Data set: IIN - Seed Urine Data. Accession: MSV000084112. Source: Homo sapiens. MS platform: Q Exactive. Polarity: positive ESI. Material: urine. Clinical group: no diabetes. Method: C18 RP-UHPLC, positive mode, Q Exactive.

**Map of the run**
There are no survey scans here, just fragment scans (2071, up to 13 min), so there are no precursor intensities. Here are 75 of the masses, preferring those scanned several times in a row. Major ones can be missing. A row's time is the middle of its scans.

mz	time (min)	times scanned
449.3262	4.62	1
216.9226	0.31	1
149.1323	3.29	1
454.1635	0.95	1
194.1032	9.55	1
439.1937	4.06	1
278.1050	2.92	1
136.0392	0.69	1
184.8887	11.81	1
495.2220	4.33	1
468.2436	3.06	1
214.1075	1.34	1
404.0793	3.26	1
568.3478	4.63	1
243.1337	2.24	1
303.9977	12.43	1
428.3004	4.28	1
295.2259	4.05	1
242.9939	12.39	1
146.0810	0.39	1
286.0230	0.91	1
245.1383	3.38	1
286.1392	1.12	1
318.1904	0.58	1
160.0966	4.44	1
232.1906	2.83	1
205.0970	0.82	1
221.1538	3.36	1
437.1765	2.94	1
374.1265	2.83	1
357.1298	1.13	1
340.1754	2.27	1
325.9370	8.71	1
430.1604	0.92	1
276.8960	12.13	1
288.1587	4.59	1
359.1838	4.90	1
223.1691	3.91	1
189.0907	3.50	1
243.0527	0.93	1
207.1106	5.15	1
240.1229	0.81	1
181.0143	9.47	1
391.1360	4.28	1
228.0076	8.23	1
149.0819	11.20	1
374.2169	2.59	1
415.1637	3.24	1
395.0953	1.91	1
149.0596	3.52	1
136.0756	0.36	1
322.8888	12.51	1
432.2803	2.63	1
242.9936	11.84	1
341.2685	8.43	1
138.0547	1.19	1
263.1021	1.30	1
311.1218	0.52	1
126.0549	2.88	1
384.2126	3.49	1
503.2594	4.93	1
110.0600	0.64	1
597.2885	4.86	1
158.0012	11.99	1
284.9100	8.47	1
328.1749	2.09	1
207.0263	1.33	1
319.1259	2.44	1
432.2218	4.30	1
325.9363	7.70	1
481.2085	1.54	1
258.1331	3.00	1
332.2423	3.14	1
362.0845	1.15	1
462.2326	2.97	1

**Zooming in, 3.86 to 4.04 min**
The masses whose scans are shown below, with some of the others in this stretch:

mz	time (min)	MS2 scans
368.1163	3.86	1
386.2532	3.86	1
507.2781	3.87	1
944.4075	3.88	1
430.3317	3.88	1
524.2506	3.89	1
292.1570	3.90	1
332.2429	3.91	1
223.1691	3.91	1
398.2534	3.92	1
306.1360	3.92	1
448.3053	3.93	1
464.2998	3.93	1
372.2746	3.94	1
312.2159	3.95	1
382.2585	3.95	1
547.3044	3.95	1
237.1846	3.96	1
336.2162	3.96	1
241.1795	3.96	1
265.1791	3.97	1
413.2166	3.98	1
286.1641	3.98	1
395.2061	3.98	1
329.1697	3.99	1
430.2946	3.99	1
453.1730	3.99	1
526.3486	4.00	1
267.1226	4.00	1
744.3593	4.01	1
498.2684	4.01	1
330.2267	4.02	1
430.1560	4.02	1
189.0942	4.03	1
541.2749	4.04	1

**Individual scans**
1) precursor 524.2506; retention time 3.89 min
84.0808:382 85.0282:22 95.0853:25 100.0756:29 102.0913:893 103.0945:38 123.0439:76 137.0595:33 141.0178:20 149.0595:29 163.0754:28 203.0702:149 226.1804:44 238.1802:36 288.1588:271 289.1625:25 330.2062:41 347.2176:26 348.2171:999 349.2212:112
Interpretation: Likely formula C26H37NO10 ([M+H]+, ion C26H38NO10+).
Peaks: m/z 84.0808 C5H10N+; m/z 102.0913 C5H12NO+; m/z 123.0439 C7H7O2+; m/z 203.0702 C12H11O3+; m/z 226.1804 C13H24NO2+; m/z 288.1588 C17H22NO3+; m/z 330.2062 C20H28NO3+; m/z 348.2171 C20H30NO4+

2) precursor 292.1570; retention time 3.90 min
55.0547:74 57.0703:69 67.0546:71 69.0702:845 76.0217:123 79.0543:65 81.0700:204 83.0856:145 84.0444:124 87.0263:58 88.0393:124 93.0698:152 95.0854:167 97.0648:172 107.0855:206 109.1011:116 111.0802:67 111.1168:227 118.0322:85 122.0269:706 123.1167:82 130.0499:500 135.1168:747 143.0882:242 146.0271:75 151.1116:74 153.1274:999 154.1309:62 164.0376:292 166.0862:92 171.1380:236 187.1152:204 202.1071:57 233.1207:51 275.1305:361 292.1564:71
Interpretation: Composition C13H26NO4S+; not identified further. Class: Carboxylic acids and derivatives.
Peaks: m/z 55.0547 C4H7+; m/z 57.0703 C4H9+; m/z 67.0546 C5H7+; m/z 69.0702 C5H9+; m/z 76.0217 C2H6NS+; m/z 79.0543 C6H7+; m/z 81.0700 C6H9+; m/z 83.0856 C6H11+; m/z 84.0444 C4H6NO+; m/z 87.0263 C4H7S+; m/z 88.0393 C3H6NO2+; m/z 93.0698 C7H9+; m/z 95.0854 C7H11+; m/z 97.0648 C6H9O+; m/z 107.0855 C8H11+; m/z 109.1011 C8H13+; m/z 111.0802 C7H11O+; m/z 111.1168 C8H15+; m/z 118.0322 C4H8NOS+; m/z 122.0269 C3H8NO2S+; m/z 123.1167 C9H15+; m/z 130.0499 C5H8NO3+; m/z 135.1168 C10H15+; m/z 143.0882 C8H15S+; m/z 146.0271 C5H8NO2S+; m/z 151.1116 C10H15O+; m/z 153.1274 C10H17O+; m/z 164.0376 C5H10NO3S+; m/z 171.1380 C10H19O2+; m/z 187.1152 C10H19OS+; m/z 202.1071 C9H16NO4+ (C4H10S lost); m/z 233.1207 C11H21O3S+ (C2H5NO lost); m/z 275.1305 C13H23O4S+ (NH3 lost); m/z 292.1564 C13H26NO4S+ (precursor)

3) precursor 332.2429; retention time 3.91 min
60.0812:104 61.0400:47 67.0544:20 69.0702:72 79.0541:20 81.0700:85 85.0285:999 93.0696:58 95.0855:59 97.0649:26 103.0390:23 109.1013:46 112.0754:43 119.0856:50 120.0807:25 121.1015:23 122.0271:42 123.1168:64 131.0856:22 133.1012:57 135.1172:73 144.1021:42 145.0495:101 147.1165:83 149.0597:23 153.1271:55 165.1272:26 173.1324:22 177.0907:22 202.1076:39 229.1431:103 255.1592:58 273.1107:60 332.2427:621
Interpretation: Fragments are those of a acylcarnitine. Mass fits CAR 10:0;O, C17H33NO5, as [M+H]+. The places of the oxygens and of any double bond are not determined.
Peaks: m/z 60.0812 C3H10N+; m/z 69.0702 C5H9+; m/z 81.0700 C6H9+; m/z 85.0285 C4H5O2+; m/z 93.0696 C7H9+; m/z 95.0855 C7H11+; m/z 109.1013 C8H13+; m/z 112.0754 C6H10NO+; m/z 119.0856 C9H11+; m/z 123.1168 C9H15+; m/z 133.1012 C10H13+; m/z 135.1172 C10H15+; m/z 144.1021 C7H14NO2+; m/z 145.0495 C6H9O4+; m/z 147.1165 C11H15+; m/z 153.1271 C10H17O+; m/z 229.1431 C12H21O4+; m/z 255.1592 C14H23O4+; m/z 332.2427 C17H34NO5+ (precursor)

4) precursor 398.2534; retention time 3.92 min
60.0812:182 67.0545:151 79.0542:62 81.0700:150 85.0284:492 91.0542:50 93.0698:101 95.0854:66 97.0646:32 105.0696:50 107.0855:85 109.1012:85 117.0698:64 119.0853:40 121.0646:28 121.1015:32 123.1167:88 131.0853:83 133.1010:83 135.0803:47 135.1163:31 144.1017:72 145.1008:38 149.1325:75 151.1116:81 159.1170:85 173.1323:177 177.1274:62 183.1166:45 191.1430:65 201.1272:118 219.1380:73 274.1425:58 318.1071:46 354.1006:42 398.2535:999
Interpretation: acylcarnitine; CAR 14:3;O2; C21H35NO6; [M+H]+. The places of the oxygens and of any double bond are not determined.
Peaks: m/z 60.0812 C3H10N+; m/z 67.0545 C5H7+; m/z 79.0542 C6H7+; m/z 81.0700 C6H9+; m/z 85.0284 C4H5O2+; m/z 91.0542 C7H7+; m/z 93.0698 C7H9+; m/z 95.0854 C7H11+; m/z 97.0646 C6H9O+; m/z 105.0696 C8H9+; m/z 107.0855 C8H11+; m/z 109.1012 C8H13+; m/z 117.0698 C9H9+; m/z 119.0853 C9H11+; m/z 121.0646 C8H9O+; m/z 121.1015 C9H13+; m/z 123.1167 C9H15+; m/z 131.0853 C10H11+; m/z 133.1010 C10H13+; m/z 135.0803 C9H11O+; m/z 135.1163 C10H15+; m/z 144.1017 C7H14NO2+; m/z 145.1008 C11H13+; m/z 149.1325 C11H17+; m/z 151.1116 C10H15O+; m/z 159.1170 C12H15+; m/z 173.1323 C13H17+; m/z 177.1274 C12H17O+; m/z 183.1166 C14H15+; m/z 191.1430 C13H19O+; m/z 201.1272 C14H17O+; m/z 219.1380 C14H19O2+; m/z 398.2535 C21H36NO6+ (precursor)

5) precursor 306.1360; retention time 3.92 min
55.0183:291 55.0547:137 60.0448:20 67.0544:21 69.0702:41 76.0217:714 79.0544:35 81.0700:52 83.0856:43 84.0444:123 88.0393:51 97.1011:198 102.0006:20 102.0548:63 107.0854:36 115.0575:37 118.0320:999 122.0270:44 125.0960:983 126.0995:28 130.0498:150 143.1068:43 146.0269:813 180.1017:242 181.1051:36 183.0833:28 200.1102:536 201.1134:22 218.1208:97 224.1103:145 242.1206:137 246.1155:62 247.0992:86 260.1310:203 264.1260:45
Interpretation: Likely formula C13H23NO5S ([M+H]+, ion C13H24NO5S+). Class: Carboxylic acids and derivatives.
Peaks: m/z 55.0183 C3H3O+; m/z 55.0547 C4H7+; m/z 69.0702 C5H9+; m/z 76.0217 C2H6NS+; m/z 81.0700 C6H9+; m/z 83.0856 C6H11+; m/z 84.0444 C4H6NO+; m/z 88.0393 C3H6NO2+; m/z 97.1011 C7H13+; m/z 102.0548 C4H8NO2+; m/z 118.0320 C4H8NOS+; m/z 122.0270 C3H8NO2S+; m/z 125.0960 C8H13O+; m/z 130.0498 C5H8NO3+; m/z 143.1068 C8H15O2+; m/z 146.0269 C5H8NO2S+; m/z 180.1017 C10H14NO2+; m/z 200.1102 C10H18NOS+; m/z 218.1208 C10H20NO2S+ (C3H4O3 lost); m/z 224.1103 C12H18NOS+; m/z 242.1206 C12H20NO2S+ (CH2O2 + H2O lost); m/z 246.1155 C11H20NO3S+ (C2H4O2 lost); m/z 247.0992 C11H19O4S+ (C2H5NO lost); m/z 260.1310 C12H22NO3S+ (CH2O2 lost); m/z 264.1260 C11H22NO4S+ (C2H2O lost)

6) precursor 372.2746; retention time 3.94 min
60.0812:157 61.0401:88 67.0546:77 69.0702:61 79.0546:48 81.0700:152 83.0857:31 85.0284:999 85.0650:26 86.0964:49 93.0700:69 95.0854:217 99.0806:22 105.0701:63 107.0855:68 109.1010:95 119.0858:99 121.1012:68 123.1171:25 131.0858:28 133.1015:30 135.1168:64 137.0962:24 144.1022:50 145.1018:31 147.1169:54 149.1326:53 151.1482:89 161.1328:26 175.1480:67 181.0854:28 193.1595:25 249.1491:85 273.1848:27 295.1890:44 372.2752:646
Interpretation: Lipid: CAR 13:1;O (C20H37NO5, [M+H]+).
Peaks: m/z 60.0812 C3H10N+; m/z 67.0546 C5H7+; m/z 69.0702 C5H9+; m/z 79.0546 C6H7+; m/z 81.0700 C6H9+; m/z 85.0284 C4H5O2+; m/z 86.0964 C5H12N+; m/z 93.0700 C7H9+; m/z 95.0854 C7H11+; m/z 105.0701 C8H9+; m/z 107.0855 C8H11+; m/z 109.1010 C8H13+; m/z 119.0858 C9H11+; m/z 121.1012 C9H13+; m/z 135.1168 C10H15+; m/z 144.1022 C7H14NO2+; m/z 147.1169 C11H15+; m/z 149.1326 C11H17+; m/z 151.1482 C11H19+; m/z 175.1480 C13H19+; m/z 295.1890 C17H27O4+; m/z 372.2752 C20H38NO5+ (precursor)

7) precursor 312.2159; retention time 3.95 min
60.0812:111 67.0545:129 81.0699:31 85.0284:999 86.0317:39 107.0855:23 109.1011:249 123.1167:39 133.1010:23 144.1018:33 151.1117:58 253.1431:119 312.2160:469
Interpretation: CAR 10:2, C17H29NO4, [M+H]+; acylcarnitine by its class-specific fragments.
Peaks: m/z 60.0812 C3H10N+; m/z 67.0545 C5H7+; m/z 85.0284 C4H5O2+; m/z 109.1011 C8H13+; m/z 151.1117 C10H15O+; m/z 253.1431 C14H21O4+ (C3H9N lost); m/z 312.2160 C17H30NO4+ (precursor)

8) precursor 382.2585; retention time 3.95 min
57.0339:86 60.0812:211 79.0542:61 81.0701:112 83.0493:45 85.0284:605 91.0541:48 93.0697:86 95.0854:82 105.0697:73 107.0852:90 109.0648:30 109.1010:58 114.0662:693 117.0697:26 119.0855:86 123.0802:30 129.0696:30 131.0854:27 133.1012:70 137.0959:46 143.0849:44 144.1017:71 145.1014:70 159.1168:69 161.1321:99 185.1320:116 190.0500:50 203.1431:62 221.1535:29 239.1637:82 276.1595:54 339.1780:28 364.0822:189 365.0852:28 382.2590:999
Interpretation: CAR 14:3;O, C21H35NO5, [M+H]+; acylcarnitine by its class-specific fragments.
Peaks: m/z 57.0339 C3H5O+; m/z 60.0812 C3H10N+; m/z 79.0542 C6H7+; m/z 81.0701 C6H9+; m/z 83.0493 C5H7O+; m/z 85.0284 C4H5O2+; m/z 91.0541 C7H7+; m/z 93.0697 C7H9+; m/z 95.0854 C7H11+; m/z 105.0697 C8H9+; m/z 107.0852 C8H11+; m/z 109.0648 C7H9O+; m/z 109.1010 C8H13+; m/z 119.0855 C9H11+; m/z 123.0802 C8H11O+; m/z 129.0696 C10H9+; m/z 133.1012 C10H13+; m/z 137.0959 C9H13O+; m/z 143.0849 C11H11+; m/z 144.1017 C7H14NO2+; m/z 145.1014 C11H13+; m/z 159.1168 C12H15+; m/z 161.1321 C12H17+; m/z 185.1320 C14H17+; m/z 190.0500 C10H8NO3+; m/z 203.1431 C14H19O+; m/z 221.1535 C14H21O2+; m/z 239.1637 C14H23O3+; m/z 382.2590 C21H36NO5+ (precursor)

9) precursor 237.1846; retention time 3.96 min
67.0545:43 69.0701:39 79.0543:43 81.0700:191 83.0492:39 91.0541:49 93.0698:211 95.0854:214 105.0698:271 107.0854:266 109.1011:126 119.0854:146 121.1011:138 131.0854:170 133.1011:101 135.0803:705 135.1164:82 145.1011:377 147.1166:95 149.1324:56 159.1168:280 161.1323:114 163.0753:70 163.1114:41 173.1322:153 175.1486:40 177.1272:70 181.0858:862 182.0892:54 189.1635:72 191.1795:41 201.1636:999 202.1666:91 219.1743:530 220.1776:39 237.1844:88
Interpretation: Composition C15H25O2+; not identified further. Possibly formed in the source.
Peaks: m/z 67.0545 C5H7+; m/z 79.0543 C6H7+; m/z 81.0700 C6H9+; m/z 91.0541 C7H7+; m/z 93.0698 C7H9+; m/z 95.0854 C7H11+; m/z 105.0698 C8H9+; m/z 107.0854 C8H11+; m/z 109.1011 C8H13+; m/z 119.0854 C9H11+; m/z 121.1011 C9H13+; m/z 133.1011 C10H13+; m/z 135.0803 C9H11O+; m/z 135.1164 C10H15+; m/z 147.1166 C11H15+ (C4H10O2 lost); m/z 149.1324 C11H17+ (C4H8O2 lost); m/z 159.1168 C12H15+; m/z 161.1323 C12H17+ (C3H8O2 lost); m/z 163.1114 C11H15O+ (C4H10O lost); m/z 173.1322 C13H17+; m/z 177.1272 C12H17O+ (C3H8O lost); m/z 189.1635 C14H21+ (CH4O2 lost); m/z 191.1795 C14H23+ (CH2O2 lost); m/z 201.1636 C15H21+ (2 H2O lost); m/z 219.1743 C15H23O+ (H2O lost); m/z 237.1844 C15H25O2+ (precursor)

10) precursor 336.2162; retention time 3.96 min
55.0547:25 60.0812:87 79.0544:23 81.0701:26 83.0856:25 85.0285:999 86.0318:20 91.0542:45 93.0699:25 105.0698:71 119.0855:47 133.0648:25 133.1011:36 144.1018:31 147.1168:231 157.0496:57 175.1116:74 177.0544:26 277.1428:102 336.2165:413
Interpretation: Composition C19H30NO4+; not identified further. Class: Fatty Acyls.
Peaks: m/z 60.0812 C3H10N+; m/z 85.0285 C4H5O2+; m/z 91.0542 C7H7+; m/z 105.0698 C8H9+; m/z 119.0855 C9H11+; m/z 147.1168 C11H15+; m/z 157.0496 C7H9O4+; m/z 175.1116 C12H15O+; m/z 277.1428 C16H21O4+ (C3H9N lost); m/z 336.2165 C19H30NO4+ (precursor)

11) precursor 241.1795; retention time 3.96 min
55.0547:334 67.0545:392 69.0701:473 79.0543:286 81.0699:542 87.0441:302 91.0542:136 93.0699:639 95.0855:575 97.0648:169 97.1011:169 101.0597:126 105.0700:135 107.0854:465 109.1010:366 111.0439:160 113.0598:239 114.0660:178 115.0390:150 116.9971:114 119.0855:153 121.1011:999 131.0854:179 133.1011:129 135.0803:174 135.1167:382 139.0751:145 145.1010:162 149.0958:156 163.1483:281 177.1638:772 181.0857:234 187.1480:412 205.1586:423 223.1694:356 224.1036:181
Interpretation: Composition C14H25O3+; not identified further.
Peaks: m/z 55.0547 C4H7+; m/z 67.0545 C5H7+; m/z 69.0701 C5H9+; m/z 79.0543 C6H7+; m/z 81.0699 C6H9+; m/z 87.0441 C4H7O2+; m/z 91.0542 C7H7+; m/z 93.0699 C7H9+; m/z 95.0855 C7H11+; m/z 97.0648 C6H9O+; m/z 97.1011 C7H13+; m/z 101.0597 C5H9O2+; m/z 105.0700 C8H9+; m/z 107.0854 C8H11+; m/z 109.1010 C8H13+; m/z 111.0439 C6H7O2+; m/z 113.0598 C6H9O2+; m/z 115.0390 C5H7O3+; m/z 119.0855 C9H11+; m/z 121.1011 C9H13+; m/z 131.0854 C10H11+; m/z 135.1167 C10H15+; m/z 139.0751 C8H11O2+; m/z 145.1010 C11H13+; m/z 163.1483 C12H19+ (C2H6O3 lost); m/z 177.1638 C13H21+ (CH2O2 + H2O lost); m/z 187.1480 C14H19+ (3 H2O lost); m/z 205.1586 C14H21O+ (2 H2O lost); m/z 223.1694 C14H23O2+ (H2O lost)

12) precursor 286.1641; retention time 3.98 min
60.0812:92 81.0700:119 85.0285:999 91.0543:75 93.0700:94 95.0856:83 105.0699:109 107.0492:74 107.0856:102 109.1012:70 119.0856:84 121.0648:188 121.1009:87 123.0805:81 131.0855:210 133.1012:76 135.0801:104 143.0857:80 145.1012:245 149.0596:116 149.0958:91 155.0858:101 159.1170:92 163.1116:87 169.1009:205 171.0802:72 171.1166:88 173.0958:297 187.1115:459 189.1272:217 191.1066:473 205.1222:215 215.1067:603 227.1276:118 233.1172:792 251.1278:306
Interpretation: Level 3: CAR 7:2;O | C14H23NO5 | [M+H]+.
Peaks: m/z 60.0812 C3H10N+; m/z 81.0700 C6H9+; m/z 85.0285 C4H5O2+; m/z 91.0543 C7H7+; m/z 93.0700 C7H9+; m/z 95.0856 C7H11+; m/z 105.0699 C8H9+; m/z 107.0492 C7H7O+; m/z 107.0856 C8H11+; m/z 109.1012 C8H13+; m/z 119.0856 C9H11+; m/z 121.0648 C8H9O+; m/z 121.1009 C9H13+; m/z 123.0805 C8H11O+; m/z 131.0855 C10H11+; m/z 133.1012 C10H13+; m/z 135.0801 C9H11O+; m/z 143.0857 C11H11+; m/z 145.1012 C11H13+; m/z 149.0596 C9H9O2+; m/z 149.0958 C10H13O+; m/z 155.0858 C12H11+; m/z 159.1170 C12H15+; m/z 163.1116 C11H15O+; m/z 169.1009 C13H13+; m/z 171.0802 C12H11O+; m/z 171.1166 C13H15+; m/z 173.0958 C12H13O+; m/z 187.1115 C13H15O+; m/z 189.1272 C13H17O+; m/z 191.1066 C12H15O2+; m/z 205.1222 C13H17O2+; m/z 215.1067 C14H15O2+; m/z 227.1276 C12H19O4+ (C2H5NO lost); m/z 233.1172 C14H17O3+ (2 H2O + NH3 lost); m/z 251.1278 C14H19O4+ (H2O + NH3 lost)

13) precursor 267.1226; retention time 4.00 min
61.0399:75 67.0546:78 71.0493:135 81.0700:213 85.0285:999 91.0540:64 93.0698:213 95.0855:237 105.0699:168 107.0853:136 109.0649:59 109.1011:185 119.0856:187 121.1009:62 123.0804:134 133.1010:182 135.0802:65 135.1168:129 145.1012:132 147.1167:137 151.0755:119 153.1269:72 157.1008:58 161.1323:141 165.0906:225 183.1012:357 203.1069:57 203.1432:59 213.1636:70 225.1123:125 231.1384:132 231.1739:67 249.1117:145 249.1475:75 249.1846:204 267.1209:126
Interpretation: Level 4: C14H19O5+.
Peaks: m/z 67.0546 C5H7+; m/z 71.0493 C4H7O+; m/z 81.0700 C6H9+; m/z 85.0285 C4H5O2+; m/z 91.0540 C7H7+; m/z 93.0698 C7H9+; m/z 95.0855 C7H11+; m/z 105.0699 C8H9+; m/z 107.0853 C8H11+; m/z 109.0649 C7H9O+; m/z 109.1011 C8H13+; m/z 119.0856 C9H11+; m/z 121.1009 C9H13+; m/z 123.0804 C8H11O+; m/z 133.1010 C10H13+; m/z 135.0802 C9H11O+; m/z 135.1168 C10H15+; m/z 145.1012 C11H13+; m/z 147.1167 C11H15+; m/z 151.0755 C9H11O2+; m/z 153.1269 C10H17O+; m/z 157.1008 C12H13+; m/z 161.1323 C12H17+; m/z 165.0906 C10H13O2+; m/z 183.1012 C10H15O3+ (C4H4O2 lost); m/z 203.1069 C13H15O2+ (CH2O2 + H2O lost); m/z 225.1123 C12H17O4+ (C2H2O lost); m/z 249.1117 C14H17O4+ (H2O lost); m/z 267.1209 C14H19O5+ (precursor)

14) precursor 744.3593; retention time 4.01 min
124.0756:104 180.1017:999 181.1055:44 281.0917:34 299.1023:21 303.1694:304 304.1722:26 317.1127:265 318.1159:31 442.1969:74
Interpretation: By mass alone: 124.0756 C7H10NO+. No formula scored well. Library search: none.

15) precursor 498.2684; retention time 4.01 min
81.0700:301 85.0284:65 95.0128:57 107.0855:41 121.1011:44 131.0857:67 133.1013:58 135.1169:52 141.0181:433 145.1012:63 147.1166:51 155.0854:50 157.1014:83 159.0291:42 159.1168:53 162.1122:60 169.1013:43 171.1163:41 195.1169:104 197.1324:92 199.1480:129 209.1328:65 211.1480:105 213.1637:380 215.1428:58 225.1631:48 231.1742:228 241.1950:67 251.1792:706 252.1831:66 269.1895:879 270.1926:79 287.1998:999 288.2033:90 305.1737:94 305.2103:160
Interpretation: Likely formula C25H36O9 ([M+NH4]+, ion C25H40NO9+). Class: Steroids and steroid derivatives.
Peaks: m/z 81.0700 C6H9+; m/z 85.0284 C4H5O2+; m/z 95.0128 C5H3O2+; m/z 107.0855 C8H11+; m/z 121.1011 C9H13+; m/z 131.0857 C10H11+; m/z 133.1013 C10H13+; m/z 135.1169 C10H15+; m/z 141.0181 C6H5O4+; m/z 145.1012 C11H13+; m/z 147.1166 C11H15+; m/z 155.0854 C12H11+; m/z 157.1014 C12H13+; m/z 159.0291 C6H7O5+; m/z 159.1168 C12H15+; m/z 162.1122 C7H16NO3+; m/z 169.1013 C13H13+; m/z 171.1163 C13H15+; m/z 195.1169 C15H15+; m/z 197.1324 C15H17+; m/z 199.1480 C15H19+; m/z 209.1328 C16H17+; m/z 211.1480 C16H19+; m/z 213.1637 C16H21+; m/z 215.1428 C15H19O+; m/z 225.1631 C17H21+; m/z 231.1742 C16H23O+; m/z 241.1950 C18H25+; m/z 251.1792 C19H23+; m/z 269.1895 C19H25O+; m/z 287.1998 C19H27O2+; m/z 305.1737 C18H25O4+; m/z 305.2103 C19H29O3+
Candidates for C25H36O9 [M+NH4]+, with the chance of each: 11-Oxo-androsterone glucuronide, CC12CC(=O)C3C(CCC4CC(OC5OC(C(=O)O)C(O)C(O)C5O)CCC43C)C1CCC2=O, p=0.10; other, p=0.90

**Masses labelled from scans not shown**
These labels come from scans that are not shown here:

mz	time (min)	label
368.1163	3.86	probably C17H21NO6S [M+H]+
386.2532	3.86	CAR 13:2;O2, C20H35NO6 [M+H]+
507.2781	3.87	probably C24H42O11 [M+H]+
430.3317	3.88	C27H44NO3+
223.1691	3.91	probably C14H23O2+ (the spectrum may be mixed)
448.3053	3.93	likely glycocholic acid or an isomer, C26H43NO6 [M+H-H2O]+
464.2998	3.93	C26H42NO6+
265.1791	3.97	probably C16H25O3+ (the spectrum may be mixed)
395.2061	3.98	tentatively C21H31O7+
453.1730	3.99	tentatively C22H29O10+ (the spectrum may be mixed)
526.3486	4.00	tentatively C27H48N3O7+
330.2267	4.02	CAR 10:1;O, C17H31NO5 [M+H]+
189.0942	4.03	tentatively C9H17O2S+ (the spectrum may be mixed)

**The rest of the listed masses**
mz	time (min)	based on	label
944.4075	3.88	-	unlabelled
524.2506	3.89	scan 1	probably C26H37NO10 [M+H]+
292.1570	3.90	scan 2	C13H26NO4S+
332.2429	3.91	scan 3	CAR 10:0;O, C17H33NO5 [M+H]+
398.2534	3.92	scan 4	CAR 14:3;O2, C21H35NO6 [M+H]+
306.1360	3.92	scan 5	probably C13H23NO5S [M+H]+
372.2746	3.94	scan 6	CAR 13:1;O, C20H37NO5 [M+H]+
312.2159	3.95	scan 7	CAR 10:2, C17H29NO4 [M+H]+
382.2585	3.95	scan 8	CAR 14:3;O, C21H35NO5 [M+H]+
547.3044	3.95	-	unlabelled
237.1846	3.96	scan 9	C15H25O2+
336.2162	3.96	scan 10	C19H30NO4+
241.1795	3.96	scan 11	C14H25O3+
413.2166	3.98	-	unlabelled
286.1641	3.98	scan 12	CAR 7:2;O, C14H23NO5 [M+H]+
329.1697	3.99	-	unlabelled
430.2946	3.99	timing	probably [M+H-2H2O]+ of the molecule that gives 448.3053 (likely glycocholic acid or an isomer)
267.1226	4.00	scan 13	C14H19O5+
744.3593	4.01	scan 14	unlabelled
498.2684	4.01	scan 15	probably C25H36O9 [M+NH4]+
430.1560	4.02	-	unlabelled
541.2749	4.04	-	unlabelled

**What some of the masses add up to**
- At 3.93 min, 2 masses probably come from one molecule, likely glycocholic acid or an isomer (C26H43NO6): 448.3053 [M+H-H2O]+ and 430.2946 [M+H-2H2O]+.